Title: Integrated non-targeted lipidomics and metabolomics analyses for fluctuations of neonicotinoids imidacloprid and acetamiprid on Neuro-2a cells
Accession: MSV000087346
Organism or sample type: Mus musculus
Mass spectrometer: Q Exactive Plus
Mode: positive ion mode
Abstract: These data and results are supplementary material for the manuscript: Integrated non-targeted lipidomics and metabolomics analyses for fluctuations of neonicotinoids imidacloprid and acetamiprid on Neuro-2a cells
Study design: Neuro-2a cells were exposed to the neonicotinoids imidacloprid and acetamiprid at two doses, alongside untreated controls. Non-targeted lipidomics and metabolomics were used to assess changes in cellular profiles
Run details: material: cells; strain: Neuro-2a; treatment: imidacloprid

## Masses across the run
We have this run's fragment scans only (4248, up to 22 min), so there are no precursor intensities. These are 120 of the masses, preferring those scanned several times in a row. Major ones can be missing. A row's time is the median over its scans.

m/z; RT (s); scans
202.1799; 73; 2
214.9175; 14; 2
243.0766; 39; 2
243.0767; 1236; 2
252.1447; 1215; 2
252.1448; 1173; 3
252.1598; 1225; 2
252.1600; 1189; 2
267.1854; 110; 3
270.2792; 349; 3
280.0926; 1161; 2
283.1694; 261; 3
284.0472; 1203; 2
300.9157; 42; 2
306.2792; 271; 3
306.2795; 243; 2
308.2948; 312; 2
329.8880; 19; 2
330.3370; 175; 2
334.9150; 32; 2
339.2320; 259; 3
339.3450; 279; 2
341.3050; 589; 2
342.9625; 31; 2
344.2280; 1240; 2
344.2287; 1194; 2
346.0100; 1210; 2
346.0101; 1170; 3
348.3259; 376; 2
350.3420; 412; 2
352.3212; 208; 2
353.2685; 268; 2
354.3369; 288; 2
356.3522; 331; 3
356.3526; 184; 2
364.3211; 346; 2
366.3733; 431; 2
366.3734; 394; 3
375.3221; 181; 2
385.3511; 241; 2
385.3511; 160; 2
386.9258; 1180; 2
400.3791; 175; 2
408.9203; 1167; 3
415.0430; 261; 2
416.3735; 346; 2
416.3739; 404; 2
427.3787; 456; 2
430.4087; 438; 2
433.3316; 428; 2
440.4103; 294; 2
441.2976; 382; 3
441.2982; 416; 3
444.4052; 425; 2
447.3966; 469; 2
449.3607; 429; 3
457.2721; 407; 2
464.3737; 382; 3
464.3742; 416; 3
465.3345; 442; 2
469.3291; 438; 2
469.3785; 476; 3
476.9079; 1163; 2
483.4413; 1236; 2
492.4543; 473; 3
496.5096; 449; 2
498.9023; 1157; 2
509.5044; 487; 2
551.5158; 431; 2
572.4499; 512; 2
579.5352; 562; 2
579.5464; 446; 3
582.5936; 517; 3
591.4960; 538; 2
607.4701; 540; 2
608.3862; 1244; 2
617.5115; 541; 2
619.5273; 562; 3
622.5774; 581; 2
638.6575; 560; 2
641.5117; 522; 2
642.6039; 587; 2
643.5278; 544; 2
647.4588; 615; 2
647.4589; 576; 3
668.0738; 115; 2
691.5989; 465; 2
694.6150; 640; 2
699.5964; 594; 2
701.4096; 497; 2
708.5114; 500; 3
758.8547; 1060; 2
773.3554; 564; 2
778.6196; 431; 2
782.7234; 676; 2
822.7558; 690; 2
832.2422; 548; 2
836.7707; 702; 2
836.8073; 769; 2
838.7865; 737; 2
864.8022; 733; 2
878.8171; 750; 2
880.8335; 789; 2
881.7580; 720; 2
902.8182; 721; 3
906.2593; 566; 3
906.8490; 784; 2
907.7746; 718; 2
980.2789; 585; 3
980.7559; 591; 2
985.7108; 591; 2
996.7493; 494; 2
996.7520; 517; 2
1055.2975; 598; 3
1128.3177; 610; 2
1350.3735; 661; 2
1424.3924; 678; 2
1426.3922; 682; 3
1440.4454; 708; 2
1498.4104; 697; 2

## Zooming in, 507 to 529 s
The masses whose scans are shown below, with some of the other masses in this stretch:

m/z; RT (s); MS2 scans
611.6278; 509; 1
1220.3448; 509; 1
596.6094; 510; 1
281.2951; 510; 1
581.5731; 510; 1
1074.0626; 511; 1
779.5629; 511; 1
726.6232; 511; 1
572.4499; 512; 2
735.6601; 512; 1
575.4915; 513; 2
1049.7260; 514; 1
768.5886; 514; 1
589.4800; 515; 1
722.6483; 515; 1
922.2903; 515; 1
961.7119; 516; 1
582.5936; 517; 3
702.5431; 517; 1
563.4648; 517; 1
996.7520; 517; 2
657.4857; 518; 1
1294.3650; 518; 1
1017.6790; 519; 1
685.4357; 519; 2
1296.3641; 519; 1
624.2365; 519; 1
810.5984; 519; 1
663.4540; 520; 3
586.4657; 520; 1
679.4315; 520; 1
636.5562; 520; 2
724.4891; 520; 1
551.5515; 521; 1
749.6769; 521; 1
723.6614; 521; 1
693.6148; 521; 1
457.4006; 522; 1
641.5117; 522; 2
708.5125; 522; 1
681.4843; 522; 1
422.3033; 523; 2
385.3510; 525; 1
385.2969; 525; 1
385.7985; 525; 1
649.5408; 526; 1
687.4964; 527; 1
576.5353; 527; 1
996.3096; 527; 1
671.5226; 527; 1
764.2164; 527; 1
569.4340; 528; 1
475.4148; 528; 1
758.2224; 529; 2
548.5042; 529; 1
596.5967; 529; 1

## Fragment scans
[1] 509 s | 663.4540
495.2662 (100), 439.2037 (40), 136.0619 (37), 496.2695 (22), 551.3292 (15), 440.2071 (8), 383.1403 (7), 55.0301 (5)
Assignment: [M+H]+ of C42H63O4P, probably Tris(2,4-di-tert-butylphenyl)phosphate, CC(C)(C)c1ccc(OP(=O)(Oc2ccc(C(C)(C)C)cc2C(C)(C)C)Oc2ccc(C(C)(C)C)cc2C(C)(C)C)c(C(C)(C)C)c1. (p = 0.80).
Possible structures for C42H63O4P [M+H]+ (probability): 80% Tris(2,4-di-tert-butylphenyl)phosphate, CC(C)(C)c1ccc(OP(=O)(Oc2ccc(C(C)(C)C)cc2C(C)(C)C)Oc2ccc(C(C)(C)C)cc2C(C)(C)C)c(C(C)(C)C)c1 | 20% other
Peak formulas, by exact mass: 551.3292: C34H48O4P+ | 495.2662: C30H40O4P+ | 439.2037: C26H32O4P+ | 383.1403: C22H24O4P+

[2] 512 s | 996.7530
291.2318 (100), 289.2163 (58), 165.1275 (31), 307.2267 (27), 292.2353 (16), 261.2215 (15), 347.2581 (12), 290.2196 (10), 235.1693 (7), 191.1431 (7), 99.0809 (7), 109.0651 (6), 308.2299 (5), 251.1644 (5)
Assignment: Small ions: 109.0651 C7H9O+, 99.0809 C6H11O+.

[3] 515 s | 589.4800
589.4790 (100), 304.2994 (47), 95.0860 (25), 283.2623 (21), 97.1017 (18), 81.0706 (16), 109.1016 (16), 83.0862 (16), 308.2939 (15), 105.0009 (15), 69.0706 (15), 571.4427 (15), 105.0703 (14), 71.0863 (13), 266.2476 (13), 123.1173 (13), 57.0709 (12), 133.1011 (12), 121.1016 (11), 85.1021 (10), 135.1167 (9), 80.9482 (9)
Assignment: Tentative composition C35H66NaO5+. (p = 0.80). Likely class: Glycerolipids.
Peak formulas, by exact mass: 589.4790: precursor | 135.1167: C10H15+ | 133.1011: C10H13+ | 121.1016: C9H13+ | 109.1016: C8H13+ | 105.0703: C8H9+ | 97.1017: C7H13+ | 95.0860: C7H11+ | 85.1021: C6H13+ | 83.0862: C6H11+ | 81.0706: C6H9+ | 71.0863: C5H11+ | 69.0706: C5H9+ | 57.0709: C4H9+

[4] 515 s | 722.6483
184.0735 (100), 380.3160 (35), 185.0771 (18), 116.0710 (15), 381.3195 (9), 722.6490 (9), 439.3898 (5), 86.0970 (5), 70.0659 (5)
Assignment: Small ions: 116.0710 C5H10NO2+, 86.0970 C5H12N+.

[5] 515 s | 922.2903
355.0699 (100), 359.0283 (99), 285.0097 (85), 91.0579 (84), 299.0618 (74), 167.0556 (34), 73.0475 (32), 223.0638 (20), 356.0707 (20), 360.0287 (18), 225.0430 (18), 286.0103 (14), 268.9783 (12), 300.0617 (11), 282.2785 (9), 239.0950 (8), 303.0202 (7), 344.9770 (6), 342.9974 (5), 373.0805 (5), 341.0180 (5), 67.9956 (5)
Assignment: Likely siloxane background ion. (p = 0.95)

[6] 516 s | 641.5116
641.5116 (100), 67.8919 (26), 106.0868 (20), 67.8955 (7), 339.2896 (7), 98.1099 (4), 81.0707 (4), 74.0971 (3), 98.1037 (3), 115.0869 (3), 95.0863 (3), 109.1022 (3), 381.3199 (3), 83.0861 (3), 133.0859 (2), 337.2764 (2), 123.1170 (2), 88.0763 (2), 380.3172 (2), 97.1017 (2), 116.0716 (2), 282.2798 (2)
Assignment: Composition C39H70NaO5+; not identified further. A better scan would help confirm this.

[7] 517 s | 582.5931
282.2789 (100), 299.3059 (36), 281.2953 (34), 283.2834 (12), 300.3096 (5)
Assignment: Tentative composition C36H76N3O2+. (p = 0.51).
Possible structures for C36H72N2O2 [M+NH4]+ (probability): 43% N-[2-(hexadecanoylamino)ethyl]octadecanamide, CCCCCCCCCCCCCCCCCC(=O)NCCNC(=O)CCCCCCCCCCCCCCC | 57% other
Peak formulas, by exact mass: 299.3059: C18H39N2O+ | 282.2789: C18H36NO+ | 281.2953: C18H37N2+

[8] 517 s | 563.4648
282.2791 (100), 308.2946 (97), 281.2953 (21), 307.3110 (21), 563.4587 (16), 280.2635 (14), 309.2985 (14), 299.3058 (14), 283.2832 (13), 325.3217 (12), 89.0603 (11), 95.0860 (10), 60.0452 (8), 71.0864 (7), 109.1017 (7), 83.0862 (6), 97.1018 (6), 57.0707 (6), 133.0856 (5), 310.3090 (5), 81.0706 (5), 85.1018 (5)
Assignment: Tentative composition C33H64NaO5+. A better scan would help confirm this. Much of the strong signal is not assigned to this ion.

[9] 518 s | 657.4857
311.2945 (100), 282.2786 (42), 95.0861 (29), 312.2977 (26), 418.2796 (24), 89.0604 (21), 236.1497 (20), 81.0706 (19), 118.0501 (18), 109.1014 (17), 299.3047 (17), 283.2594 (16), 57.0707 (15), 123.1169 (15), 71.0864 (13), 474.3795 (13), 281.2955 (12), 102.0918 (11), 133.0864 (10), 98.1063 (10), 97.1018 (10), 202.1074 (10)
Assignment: Tentative composition C39H70KO5+.
Peak formulas, by exact mass: 311.2945: C20H39O2+ | 109.1014: C8H13+ | 97.1018: C7H13+ | 95.0861: C7H11+ | 81.0706: C6H9+ | 71.0864: C5H11+ | 57.0707: C4H9+

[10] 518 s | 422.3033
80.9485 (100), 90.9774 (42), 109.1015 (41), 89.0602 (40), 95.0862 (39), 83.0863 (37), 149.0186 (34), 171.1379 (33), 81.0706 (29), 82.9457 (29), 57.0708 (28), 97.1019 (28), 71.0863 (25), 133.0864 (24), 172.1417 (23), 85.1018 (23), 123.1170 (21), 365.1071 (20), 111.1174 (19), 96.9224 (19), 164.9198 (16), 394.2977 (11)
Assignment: Tentative composition C23H45KNO3+. Another ion of the same compound would help confirm this. (p = 0.73).
Peak formulas, by exact mass: 171.1379: C10H19O2+ | 111.1174: C8H15+ | 109.1015: C8H13+ | 97.1019: C7H13+ | 95.0862: C7H11+ | 85.1018: C6H13+ | 83.0863: C6H11+ | 81.0706: C6H9+ | 71.0863: C5H11+ | 57.0708: C4H9+

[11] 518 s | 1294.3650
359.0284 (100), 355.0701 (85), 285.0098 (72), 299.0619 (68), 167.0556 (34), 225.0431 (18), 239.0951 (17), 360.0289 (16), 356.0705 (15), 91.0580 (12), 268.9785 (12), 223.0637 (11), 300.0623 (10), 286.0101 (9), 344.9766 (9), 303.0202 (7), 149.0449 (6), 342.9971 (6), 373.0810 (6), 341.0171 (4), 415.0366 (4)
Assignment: Likely siloxane background ion. (p = 0.95)

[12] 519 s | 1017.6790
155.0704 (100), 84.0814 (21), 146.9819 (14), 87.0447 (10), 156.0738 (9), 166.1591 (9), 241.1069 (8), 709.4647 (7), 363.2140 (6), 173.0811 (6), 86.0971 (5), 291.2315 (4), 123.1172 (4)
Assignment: Small ions: 166.1591 C11H20N+, 87.0447 C4H7O2+, 86.0971 C5H12N+, 84.0814 C5H10N+. Often a marker: 84.0814 (lysine or pipecolate immonium); isomers are possible.

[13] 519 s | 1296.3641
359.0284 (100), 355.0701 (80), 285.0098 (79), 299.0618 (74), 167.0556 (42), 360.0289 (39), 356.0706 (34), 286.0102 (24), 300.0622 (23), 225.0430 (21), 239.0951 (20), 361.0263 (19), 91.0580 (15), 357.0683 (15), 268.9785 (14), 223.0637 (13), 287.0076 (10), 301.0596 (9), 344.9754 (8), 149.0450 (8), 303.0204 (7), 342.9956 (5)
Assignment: Likely siloxane background ion. (p = 0.95)

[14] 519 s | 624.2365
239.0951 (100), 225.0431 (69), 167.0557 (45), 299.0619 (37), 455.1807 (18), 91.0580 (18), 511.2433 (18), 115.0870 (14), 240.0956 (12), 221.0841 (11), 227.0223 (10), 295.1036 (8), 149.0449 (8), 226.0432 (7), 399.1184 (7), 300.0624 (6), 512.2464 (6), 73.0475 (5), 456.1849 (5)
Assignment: Likely siloxane background ion. (p = 0.95)

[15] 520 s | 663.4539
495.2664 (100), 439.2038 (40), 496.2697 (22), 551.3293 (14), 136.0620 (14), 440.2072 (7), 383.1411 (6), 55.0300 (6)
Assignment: [M+H]+ of C42H63O4P, probably Tris(2,4-di-tert-butylphenyl)phosphate, CC(C)(C)c1ccc(OP(=O)(Oc2ccc(C(C)(C)C)cc2C(C)(C)C)Oc2ccc(C(C)(C)C)cc2C(C)(C)C)c(C(C)(C)C)c1. (p = 0.81). Likely class: Organic phosphoric acids and derivatives.
Possible structures for C42H63O4P [M+H]+ (probability): 81% Tris(2,4-di-tert-butylphenyl)phosphate, CC(C)(C)c1ccc(OP(=O)(Oc2ccc(C(C)(C)C)cc2C(C)(C)C)Oc2ccc(C(C)(C)C)cc2C(C)(C)C)c(C(C)(C)C)c1 | 19% other
Peak formulas, by exact mass: 551.3293: C34H48O4P+ | 495.2664: C30H40O4P+ | 439.2038: C26H32O4P+ | 383.1411: C22H24O4P+

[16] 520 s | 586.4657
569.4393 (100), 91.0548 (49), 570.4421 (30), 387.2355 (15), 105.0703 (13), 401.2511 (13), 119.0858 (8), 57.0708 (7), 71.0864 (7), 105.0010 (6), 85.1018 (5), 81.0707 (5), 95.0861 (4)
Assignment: Mass differences fit NH3 to 569.4393. Small ions: 119.0858 C9H11+, 105.0703 C8H9+, 91.0548 C7H7+, 71.0864 C5H11+, 57.0708 C4H9+. Often a marker: 91.0548 (benzyl or tropylium); isomers are possible.

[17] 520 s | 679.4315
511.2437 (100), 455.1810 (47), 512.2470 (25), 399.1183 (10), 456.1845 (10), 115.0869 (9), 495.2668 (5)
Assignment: Candidate ion formulas, none certain: C40H59N2O7+ 0.15. Small ions: 115.0869 C5H11N2O+.

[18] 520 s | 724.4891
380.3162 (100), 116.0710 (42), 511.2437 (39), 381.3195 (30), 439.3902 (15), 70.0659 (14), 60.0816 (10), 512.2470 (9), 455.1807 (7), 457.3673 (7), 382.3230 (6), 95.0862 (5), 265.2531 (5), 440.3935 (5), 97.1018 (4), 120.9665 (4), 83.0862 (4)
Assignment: Small ions: 116.0710 C5H10NO2+, 95.0862 C7H11+, 70.0659 C4H8N+, 60.0816 C3H10N+.

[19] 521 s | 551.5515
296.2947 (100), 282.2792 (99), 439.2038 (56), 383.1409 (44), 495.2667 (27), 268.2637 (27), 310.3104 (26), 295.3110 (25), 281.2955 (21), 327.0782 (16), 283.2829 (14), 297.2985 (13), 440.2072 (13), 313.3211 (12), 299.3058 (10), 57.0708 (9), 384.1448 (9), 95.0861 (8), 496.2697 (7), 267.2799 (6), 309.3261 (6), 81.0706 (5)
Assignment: Tentative composition C35H71N2O2+. (p = 0.61).
Possible structures for C35H70N2O2 [M+H]+ (probability): 10% N-[2-(hexadecanoylamino)ethyl]heptadecanamide, CCCCCCCCCCCCCCCCC(=O)NCCNC(=O)CCCCCCCCCCCCCCC | 4% N-[(hexadecanoylamino)methyl]octadecanamide, CCCCCCCCCCCCCCCCCC(=O)NCNC(=O)CCCCCCCCCCCCCCC | 86% other
Peak formulas, by exact mass: 313.3211: C19H41N2O+ | 310.3104: C20H40NO+ | 309.3261: C20H41N2+ | 299.3058: C18H39N2O+ | 296.2947: C19H38NO+ | 295.3110: C19H39N2+ | 282.2792: C18H36NO+ | 281.2955: C18H37N2+ | 268.2637: C17H34NO+ | 267.2799: C17H35N2+ | 95.0861: C7H11+ | 81.0706: C6H9+ | 57.0708: C4H9+

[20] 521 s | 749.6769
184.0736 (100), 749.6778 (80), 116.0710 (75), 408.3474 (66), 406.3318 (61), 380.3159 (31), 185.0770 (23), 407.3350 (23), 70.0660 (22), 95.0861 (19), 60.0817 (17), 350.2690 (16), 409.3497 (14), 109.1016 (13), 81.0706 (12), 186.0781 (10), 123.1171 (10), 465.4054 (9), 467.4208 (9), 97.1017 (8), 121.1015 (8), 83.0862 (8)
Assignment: Small ions: 121.1015 C9H13+, 116.0710 C5H10NO2+, 109.1016 C8H13+, 97.1017 C7H13+, 95.0861 C7H11+, 83.0862 C6H11+, 81.0706 C6H9+, 70.0660 C4H8N+, 60.0817 C3H10N+. Often a marker: 70.0660 (proline immonium); isomers are possible.

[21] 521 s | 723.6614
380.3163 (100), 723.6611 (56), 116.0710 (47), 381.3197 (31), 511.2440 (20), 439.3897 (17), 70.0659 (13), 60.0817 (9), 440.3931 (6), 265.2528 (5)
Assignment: Small ions: 116.0710 C5H10NO2+, 70.0659 C4H8N+, 60.0817 C3H10N+.

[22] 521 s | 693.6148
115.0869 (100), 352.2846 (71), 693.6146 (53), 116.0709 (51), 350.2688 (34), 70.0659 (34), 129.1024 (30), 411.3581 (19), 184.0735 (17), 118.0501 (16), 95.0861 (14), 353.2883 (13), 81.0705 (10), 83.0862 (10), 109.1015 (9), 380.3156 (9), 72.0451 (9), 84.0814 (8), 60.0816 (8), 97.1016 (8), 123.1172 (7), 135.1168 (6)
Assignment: Candidate ion formulas, none certain: C42H81N2O5+ 0.40. Small ions: 135.1168 C10H15+, 118.0501 C4H8NO3+, 116.0709 C5H10NO2+, 115.0869 C5H11N2O+, 109.1015 C8H13+, 97.1016 C7H13+, 95.0861 C7H11+, 84.0814 C5H10N+, 83.0862 C6H11+, 81.0705 C6H9+, 72.0451 C3H6NO+, 70.0659 C4H8N+, 60.0816 C3H10N+. Often a marker: 70.0659 (proline immonium); isomers are possible.

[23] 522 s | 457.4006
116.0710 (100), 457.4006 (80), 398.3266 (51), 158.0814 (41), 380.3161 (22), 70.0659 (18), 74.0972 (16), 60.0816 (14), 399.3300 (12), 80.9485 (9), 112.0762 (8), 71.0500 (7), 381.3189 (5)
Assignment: Candidate ion formulas, none certain: C26H53N2O4+ 0.45. Small ions: 116.0710 C5H10NO2+, 112.0762 C6H10NO+, 74.0972 C4H12N+, 71.0500 C4H7O+, 70.0659 C4H8N+, 60.0816 C3H10N+. Often a marker: 70.0659 (proline immonium); isomers are possible.

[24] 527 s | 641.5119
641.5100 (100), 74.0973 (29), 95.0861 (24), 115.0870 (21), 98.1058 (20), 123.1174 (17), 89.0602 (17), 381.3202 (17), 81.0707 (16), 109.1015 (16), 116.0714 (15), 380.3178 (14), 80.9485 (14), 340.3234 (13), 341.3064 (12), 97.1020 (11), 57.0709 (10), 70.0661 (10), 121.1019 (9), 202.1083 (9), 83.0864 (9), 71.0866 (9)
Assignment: Small ions: 121.1019 C9H13+, 116.0714 C5H10NO2+, 115.0870 C5H11N2O+, 109.1015 C8H13+, 97.1020 C7H13+, 95.0861 C7H11+, 89.0602 C4H9O2+, 83.0864 C6H11+, 81.0707 C6H9+, 74.0973 C4H12N+, 71.0866 C5H11+, 70.0661 C4H8N+, 57.0709 C4H9+. Often a marker: 89.0602 (polyethylene glycol unit), 70.0661 (proline immonium); isomers are possible.

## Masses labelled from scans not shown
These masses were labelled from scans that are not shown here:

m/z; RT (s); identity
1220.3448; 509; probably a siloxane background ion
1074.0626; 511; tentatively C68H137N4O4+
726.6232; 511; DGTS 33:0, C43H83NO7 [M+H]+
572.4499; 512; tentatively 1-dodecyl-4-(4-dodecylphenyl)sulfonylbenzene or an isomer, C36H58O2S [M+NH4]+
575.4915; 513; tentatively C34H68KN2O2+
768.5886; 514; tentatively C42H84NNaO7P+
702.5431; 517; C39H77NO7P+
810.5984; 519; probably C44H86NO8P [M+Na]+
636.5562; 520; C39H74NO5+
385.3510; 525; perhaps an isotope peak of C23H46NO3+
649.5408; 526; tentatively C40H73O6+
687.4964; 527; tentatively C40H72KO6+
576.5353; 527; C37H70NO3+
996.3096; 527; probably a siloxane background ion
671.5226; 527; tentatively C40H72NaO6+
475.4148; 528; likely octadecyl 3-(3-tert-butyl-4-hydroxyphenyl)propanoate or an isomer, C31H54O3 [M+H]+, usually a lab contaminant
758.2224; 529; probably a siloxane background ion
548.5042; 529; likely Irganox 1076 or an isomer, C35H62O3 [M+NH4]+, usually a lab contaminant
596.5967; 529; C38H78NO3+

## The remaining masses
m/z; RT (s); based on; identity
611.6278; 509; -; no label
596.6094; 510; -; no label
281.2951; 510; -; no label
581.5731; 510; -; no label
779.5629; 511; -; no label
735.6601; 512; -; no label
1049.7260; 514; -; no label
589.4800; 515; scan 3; tentatively C35H66NaO5+
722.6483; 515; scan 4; no label
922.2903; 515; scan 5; probably a siloxane background ion
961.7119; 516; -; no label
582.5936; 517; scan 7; tentatively C36H76N3O2+
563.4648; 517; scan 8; tentatively C33H64NaO5+ (the spectrum may be mixed)
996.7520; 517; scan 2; no label
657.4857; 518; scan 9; tentatively C39H70KO5+
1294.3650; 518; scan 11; probably a siloxane background ion
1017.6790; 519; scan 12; no label
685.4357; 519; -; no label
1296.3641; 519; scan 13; probably a siloxane background ion
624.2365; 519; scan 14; probably a siloxane background ion
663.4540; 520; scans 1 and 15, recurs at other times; likely Tris(2,4-di-tert-butylphenyl)phosphate, C42H63O4P [M+H]+, usually a lab contaminant (perhaps background, or a peak's tail)
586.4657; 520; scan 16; no label
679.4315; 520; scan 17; no label
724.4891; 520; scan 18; no label
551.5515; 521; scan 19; tentatively C35H71N2O2+
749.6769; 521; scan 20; no label
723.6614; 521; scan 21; no label
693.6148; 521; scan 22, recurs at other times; no label (perhaps background, or a peak's tail)
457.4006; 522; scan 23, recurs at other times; no label (perhaps background, or a peak's tail)
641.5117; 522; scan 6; probably C39H70NaO5+
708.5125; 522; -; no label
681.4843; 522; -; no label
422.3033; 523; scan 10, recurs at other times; tentatively C23H45KNO3+ (perhaps background, or a peak's tail)
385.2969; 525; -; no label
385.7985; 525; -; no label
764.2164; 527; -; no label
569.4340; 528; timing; probably [M+K]+ of the molecule that gives 548.5042 (likely Irganox 1076 or an isomer), usually a lab contaminant

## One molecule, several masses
- At 529 s, 2 masses probably come from one molecule, likely Irganox 1076 or an isomer (C35H62O3), usually a lab contaminant: 548.5042 [M+NH4]+ and 569.4340 [M+K]+.